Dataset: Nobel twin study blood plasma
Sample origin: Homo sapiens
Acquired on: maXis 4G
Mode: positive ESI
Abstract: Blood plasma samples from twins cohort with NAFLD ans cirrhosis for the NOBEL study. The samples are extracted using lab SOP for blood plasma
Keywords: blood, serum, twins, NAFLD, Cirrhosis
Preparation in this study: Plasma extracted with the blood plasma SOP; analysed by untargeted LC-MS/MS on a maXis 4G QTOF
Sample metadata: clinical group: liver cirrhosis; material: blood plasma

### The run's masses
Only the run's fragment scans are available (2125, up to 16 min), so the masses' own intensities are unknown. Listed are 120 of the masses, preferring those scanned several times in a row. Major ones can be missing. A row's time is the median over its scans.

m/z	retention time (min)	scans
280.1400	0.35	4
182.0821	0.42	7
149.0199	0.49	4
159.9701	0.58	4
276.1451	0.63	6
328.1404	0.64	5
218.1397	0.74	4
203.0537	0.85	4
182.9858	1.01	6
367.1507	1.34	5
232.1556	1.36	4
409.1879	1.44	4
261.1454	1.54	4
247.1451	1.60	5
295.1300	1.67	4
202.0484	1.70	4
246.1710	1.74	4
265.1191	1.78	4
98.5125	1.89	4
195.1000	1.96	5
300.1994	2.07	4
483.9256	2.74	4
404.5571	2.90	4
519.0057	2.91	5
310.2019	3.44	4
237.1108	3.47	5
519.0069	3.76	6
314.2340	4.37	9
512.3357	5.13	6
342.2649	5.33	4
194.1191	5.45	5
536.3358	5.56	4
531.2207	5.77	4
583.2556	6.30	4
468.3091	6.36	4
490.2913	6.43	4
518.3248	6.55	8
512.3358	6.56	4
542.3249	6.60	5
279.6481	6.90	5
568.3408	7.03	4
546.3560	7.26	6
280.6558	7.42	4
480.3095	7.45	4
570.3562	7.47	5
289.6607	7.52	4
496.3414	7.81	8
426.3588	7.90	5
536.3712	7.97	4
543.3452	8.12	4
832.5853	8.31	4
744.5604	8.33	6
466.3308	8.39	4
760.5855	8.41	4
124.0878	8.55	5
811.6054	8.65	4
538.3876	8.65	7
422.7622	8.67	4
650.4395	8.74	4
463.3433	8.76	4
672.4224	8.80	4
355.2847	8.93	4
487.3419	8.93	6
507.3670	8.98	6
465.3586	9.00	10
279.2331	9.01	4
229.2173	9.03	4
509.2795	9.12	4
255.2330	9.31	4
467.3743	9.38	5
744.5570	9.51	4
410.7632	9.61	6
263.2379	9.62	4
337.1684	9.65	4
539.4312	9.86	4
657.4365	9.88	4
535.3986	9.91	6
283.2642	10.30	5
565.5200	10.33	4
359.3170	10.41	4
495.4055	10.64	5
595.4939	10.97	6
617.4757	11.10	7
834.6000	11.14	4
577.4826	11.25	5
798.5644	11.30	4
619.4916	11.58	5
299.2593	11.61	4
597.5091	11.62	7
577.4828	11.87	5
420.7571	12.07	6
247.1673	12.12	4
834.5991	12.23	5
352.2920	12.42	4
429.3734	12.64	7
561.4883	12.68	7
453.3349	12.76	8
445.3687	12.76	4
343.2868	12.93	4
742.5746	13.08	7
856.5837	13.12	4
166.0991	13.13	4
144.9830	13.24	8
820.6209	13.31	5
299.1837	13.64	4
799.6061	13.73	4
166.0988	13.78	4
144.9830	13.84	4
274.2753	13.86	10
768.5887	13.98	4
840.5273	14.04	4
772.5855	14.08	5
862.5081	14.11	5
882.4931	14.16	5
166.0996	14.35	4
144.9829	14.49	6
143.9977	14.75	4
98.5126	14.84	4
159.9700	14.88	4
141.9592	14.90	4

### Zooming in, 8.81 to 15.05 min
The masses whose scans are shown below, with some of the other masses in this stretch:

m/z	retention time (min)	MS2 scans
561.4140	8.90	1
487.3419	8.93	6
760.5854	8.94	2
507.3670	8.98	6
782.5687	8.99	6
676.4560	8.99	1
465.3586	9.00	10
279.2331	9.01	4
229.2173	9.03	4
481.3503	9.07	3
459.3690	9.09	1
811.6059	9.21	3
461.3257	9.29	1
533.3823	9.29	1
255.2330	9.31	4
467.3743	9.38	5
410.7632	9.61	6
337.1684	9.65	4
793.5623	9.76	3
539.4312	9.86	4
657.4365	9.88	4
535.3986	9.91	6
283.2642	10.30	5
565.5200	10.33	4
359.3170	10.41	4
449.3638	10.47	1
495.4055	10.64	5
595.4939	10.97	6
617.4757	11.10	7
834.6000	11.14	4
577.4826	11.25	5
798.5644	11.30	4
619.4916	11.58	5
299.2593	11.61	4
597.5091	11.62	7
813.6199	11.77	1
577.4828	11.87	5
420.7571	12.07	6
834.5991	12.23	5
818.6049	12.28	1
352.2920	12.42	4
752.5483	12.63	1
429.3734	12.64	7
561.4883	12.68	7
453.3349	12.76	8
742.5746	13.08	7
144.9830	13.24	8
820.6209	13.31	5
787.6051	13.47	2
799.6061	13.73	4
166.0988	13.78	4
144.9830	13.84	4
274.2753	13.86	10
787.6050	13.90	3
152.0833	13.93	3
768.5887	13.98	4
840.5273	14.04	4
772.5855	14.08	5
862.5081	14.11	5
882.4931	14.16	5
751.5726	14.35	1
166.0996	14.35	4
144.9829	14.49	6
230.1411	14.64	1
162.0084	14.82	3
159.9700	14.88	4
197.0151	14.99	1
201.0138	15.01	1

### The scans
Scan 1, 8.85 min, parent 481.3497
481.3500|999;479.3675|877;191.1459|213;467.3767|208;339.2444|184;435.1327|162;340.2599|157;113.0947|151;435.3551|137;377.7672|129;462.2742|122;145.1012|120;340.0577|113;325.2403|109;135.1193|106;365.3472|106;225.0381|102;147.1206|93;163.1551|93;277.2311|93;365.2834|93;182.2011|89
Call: By mass alone: 163.1551 C6H19N4O+, 145.1012 C11H13+.

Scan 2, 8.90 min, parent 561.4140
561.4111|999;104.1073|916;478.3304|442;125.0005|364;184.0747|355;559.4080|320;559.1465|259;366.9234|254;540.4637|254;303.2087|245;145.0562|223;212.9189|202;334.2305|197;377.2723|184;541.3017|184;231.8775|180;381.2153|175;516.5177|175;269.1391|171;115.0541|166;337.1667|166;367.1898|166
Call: By mass alone: 115.0541 C9H7+, 104.1073 C5H14NO+.

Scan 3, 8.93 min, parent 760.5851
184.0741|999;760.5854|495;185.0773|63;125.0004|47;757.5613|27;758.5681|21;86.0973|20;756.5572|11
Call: Lipid: PC 34:1 (C42H82NO8P, [M+H]+). Only the total of carbons and double bonds is known.
Annotated peaks: 125.0004: C2H6O4P+; 184.0741: C5H15NO4P+; 760.5854: C42H83NO8P+ (precursor)

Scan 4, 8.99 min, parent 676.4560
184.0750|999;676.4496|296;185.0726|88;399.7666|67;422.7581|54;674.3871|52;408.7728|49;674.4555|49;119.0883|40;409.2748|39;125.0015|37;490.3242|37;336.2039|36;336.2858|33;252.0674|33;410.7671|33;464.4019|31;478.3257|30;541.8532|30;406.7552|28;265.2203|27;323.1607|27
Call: C35H67NO9P+; most likely C35H66NO9P as [M+H]+. No structure assigned. Confidence 0.80. Class: Glycerophospholipids.
Annotated peaks: 184.0750: C5H15NO4P+; 676.4496: C35H67NO9P+ (precursor)

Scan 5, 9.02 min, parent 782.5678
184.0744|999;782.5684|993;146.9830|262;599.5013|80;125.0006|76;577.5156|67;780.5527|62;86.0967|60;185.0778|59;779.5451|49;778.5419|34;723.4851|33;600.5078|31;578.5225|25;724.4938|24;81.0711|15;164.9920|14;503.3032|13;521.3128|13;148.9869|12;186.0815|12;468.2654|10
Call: Comes out with scan 3, and the two masses fit one molecule, C42H82NO8P, as [M+H]+ there and [M+Na]+ here. That would make the ion C42H82NNaO8P+.
Annotated peaks: 86.0967: C5H12N+; 146.9830: C2H5NaO4P+; 599.5013: C37H68NaO4+; 782.5684: C42H82NNaO8P+ (precursor)

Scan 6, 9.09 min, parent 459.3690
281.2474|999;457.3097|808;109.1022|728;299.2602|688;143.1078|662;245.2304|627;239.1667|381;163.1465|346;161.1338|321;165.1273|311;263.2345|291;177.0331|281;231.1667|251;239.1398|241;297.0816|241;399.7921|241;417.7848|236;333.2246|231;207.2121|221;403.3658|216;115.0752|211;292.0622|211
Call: Best ion formula, uncertain: C26H51O6+.

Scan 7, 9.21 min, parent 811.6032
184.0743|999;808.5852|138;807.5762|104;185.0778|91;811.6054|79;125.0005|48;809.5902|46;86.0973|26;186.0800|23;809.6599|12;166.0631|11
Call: Probably PC 38:4, C46H84NO8P, as [M+H]+. What was isolated is the M+1 isotope of that ion. Confidence 0.84.

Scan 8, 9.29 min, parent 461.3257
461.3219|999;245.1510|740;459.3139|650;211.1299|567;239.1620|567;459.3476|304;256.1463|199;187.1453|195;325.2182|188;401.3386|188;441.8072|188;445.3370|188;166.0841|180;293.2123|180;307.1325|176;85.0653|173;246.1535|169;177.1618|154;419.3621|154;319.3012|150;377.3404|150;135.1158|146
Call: By mass alone: 85.0653 C5H9O+.

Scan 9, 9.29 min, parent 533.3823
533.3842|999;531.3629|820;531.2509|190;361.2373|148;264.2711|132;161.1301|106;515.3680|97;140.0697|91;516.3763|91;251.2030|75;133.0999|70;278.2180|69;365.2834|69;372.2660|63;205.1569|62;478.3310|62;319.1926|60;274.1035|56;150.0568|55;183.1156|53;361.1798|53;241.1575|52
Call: Best ion formula, uncertain: C30H54NaO6+.

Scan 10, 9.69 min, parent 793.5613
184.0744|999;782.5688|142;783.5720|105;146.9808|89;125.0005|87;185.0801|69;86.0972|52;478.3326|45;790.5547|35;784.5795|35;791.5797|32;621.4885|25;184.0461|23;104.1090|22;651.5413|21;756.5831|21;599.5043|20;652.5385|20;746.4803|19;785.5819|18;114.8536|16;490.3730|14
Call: Best ion formula, uncertain: C45H79NO8P+.

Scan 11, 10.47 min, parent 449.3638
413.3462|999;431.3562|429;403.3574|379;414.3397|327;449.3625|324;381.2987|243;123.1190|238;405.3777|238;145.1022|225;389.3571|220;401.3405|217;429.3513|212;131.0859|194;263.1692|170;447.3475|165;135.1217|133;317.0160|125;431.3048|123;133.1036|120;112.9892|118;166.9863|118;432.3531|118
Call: Best ion formula, uncertain: C28H49O4+.

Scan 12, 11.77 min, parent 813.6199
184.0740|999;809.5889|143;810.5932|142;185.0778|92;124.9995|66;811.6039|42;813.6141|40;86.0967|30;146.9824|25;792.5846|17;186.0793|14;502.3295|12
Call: Probably PC 38:3, C46H86NO8P, as [M+H]+. What was isolated is the M+1 isotope of that ion. Confidence 0.90.

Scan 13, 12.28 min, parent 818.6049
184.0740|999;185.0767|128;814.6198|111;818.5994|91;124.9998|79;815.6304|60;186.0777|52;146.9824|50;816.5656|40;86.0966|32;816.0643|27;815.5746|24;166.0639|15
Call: C48H85NO7P+; most likely C48H84NO7P as [M+H]+. No structure assigned. Confidence 0.86. Class: Glycerophospholipids.
Annotated peaks: 124.9998: C2H6O4P+; 184.0740: C5H15NO4P+; 818.5994: C48H85NO7P+ (precursor)

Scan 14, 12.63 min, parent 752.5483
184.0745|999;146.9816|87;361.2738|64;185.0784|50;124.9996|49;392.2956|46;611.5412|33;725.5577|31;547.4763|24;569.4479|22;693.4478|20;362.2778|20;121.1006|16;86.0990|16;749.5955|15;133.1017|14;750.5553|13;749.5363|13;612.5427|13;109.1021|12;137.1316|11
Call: Best ion formula, uncertain: C43H77NO7P+. What was isolated is the M+2 isotope of that ion. Confidence 0.51.

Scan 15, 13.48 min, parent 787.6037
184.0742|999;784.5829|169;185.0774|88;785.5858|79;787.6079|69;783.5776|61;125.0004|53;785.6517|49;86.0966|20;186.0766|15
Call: Ion formula C44H85NO8P+; adduct and structure open. Confidence 0.94. Class: Glycerophospholipids. What was isolated is the M+1 isotope of that ion.

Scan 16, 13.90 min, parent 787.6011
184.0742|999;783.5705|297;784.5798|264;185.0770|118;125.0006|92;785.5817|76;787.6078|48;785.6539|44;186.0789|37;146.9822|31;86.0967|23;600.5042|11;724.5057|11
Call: Best ion formula, uncertain: C44H85NO8P+. Confidence 0.88. Class: Glycerophospholipids. What was isolated is the M+1 isotope of that ion.

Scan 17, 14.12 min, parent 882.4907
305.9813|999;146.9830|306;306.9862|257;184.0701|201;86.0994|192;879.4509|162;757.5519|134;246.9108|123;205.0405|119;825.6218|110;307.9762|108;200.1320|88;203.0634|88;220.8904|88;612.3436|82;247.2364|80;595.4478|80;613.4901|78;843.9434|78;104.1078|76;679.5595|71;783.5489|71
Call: By mass alone: 104.1078 C5H14NO+.

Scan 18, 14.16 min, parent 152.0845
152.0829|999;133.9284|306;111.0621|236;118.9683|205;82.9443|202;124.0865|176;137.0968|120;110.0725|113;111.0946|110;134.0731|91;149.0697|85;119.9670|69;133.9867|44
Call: Losses from the precursor: H2O to 134.0731.

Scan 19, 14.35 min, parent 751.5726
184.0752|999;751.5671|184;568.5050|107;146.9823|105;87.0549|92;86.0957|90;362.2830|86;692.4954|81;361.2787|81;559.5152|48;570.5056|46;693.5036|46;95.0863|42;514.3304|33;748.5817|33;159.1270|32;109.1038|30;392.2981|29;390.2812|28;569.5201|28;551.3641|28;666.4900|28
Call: Best ion formula, uncertain: C41H81N2NaO6P+. Confidence 0.57.
Annotated peaks: 87.0549: C3H7N2O+; 95.0863: C7H11+; 146.9823: C2H5NaO4P+; 184.0752: C12H10NO+; 751.5671: C41H81N2NaO6P+ (precursor)

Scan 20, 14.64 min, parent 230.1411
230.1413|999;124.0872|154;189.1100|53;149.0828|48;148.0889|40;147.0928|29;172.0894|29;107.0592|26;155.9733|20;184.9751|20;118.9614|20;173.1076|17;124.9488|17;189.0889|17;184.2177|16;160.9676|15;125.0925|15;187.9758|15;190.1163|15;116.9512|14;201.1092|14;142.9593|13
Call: Best ion formula, uncertain: C12H16N5+. This ion alone may not settle the call.

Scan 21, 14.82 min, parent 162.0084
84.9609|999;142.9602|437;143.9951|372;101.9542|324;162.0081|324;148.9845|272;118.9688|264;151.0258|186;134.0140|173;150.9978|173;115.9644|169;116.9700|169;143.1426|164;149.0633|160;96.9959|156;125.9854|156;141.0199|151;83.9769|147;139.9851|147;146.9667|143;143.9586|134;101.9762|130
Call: Likely inorganic or metal-containing ion. Confidence 0.65.

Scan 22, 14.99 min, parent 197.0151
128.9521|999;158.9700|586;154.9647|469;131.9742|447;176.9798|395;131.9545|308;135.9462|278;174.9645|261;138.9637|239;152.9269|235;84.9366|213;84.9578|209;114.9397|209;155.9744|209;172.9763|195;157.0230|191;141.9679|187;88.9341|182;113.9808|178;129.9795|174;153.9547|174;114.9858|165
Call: Likely inorganic or metal-containing ion. Confidence 0.65.

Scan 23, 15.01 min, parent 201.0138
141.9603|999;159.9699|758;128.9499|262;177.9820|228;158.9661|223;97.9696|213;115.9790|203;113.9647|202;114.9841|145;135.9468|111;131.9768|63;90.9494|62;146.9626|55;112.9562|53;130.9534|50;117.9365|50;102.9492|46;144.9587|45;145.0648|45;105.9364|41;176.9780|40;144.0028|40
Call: Likely inorganic or metal-containing ion. Confidence 0.80.

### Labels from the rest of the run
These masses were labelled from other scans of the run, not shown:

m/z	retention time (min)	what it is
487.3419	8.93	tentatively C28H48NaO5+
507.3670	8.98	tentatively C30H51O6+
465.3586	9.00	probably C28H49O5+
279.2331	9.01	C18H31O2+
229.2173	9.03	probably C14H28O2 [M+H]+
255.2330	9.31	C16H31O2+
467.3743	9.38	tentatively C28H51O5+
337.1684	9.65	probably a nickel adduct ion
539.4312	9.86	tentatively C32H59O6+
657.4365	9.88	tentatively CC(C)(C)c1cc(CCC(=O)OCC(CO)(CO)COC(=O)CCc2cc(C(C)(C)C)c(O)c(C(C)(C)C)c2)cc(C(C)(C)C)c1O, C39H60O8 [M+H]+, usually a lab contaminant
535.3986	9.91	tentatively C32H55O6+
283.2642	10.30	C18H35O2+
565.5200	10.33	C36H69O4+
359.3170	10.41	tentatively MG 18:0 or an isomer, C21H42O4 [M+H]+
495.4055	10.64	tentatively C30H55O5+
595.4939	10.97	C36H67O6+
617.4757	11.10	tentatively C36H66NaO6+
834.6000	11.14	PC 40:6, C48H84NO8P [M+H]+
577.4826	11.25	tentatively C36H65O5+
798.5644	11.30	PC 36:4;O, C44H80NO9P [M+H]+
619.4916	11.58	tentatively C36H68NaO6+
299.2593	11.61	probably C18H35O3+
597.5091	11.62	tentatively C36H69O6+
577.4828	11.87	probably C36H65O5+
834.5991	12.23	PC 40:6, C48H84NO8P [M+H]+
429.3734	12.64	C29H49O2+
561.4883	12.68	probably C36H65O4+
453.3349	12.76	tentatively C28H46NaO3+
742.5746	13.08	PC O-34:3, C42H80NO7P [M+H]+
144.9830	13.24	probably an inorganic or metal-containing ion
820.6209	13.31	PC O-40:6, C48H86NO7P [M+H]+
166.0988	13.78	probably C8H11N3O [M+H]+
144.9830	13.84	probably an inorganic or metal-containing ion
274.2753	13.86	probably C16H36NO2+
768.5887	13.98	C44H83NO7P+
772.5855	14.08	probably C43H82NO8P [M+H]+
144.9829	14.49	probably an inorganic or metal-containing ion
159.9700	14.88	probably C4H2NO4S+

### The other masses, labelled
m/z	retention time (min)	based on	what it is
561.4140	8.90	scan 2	unknown
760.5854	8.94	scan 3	PC 34:1, C42H82NO8P [M+H]+
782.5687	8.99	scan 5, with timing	probably [M+Na]+ of the molecule that gives 760.5854 (PC 34:1)
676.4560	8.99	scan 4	probably C35H66NO9P [M+H]+
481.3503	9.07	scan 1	unknown
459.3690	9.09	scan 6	tentatively C26H51O6+
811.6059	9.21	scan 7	perhaps an isotope peak of C46H85NO8P+
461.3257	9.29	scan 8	unknown
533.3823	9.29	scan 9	tentatively C30H54NaO6+
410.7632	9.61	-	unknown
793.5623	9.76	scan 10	perhaps an isotope peak of C45H79NO8P+
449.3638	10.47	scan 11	tentatively C28H49O4+
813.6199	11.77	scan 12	perhaps an isotope peak of C46H87NO8P+
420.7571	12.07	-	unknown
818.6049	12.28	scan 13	probably C48H84NO7P [M+H]+
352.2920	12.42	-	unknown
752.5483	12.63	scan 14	perhaps an isotope peak of C43H77NO7P+
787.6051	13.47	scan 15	perhaps an isotope peak of C44H85NO8P+
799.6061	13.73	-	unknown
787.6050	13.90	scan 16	perhaps an isotope peak of C44H85NO8P+
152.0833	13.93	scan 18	unknown
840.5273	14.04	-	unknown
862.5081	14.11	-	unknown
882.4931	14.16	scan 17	unknown
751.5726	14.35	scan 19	tentatively C41H81N2NaO6P+
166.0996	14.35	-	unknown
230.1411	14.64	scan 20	tentatively C12H16N5+
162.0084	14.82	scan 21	probably an inorganic or metal-containing ion
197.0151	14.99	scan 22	probably an inorganic or metal-containing ion
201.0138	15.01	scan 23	probably an inorganic or metal-containing ion

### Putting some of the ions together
- At 8.94 min, 2 masses probably come from one molecule, PC 34:1 (C42H82NO8P): 760.5854 [M+H]+ and 782.5687 [M+Na]+.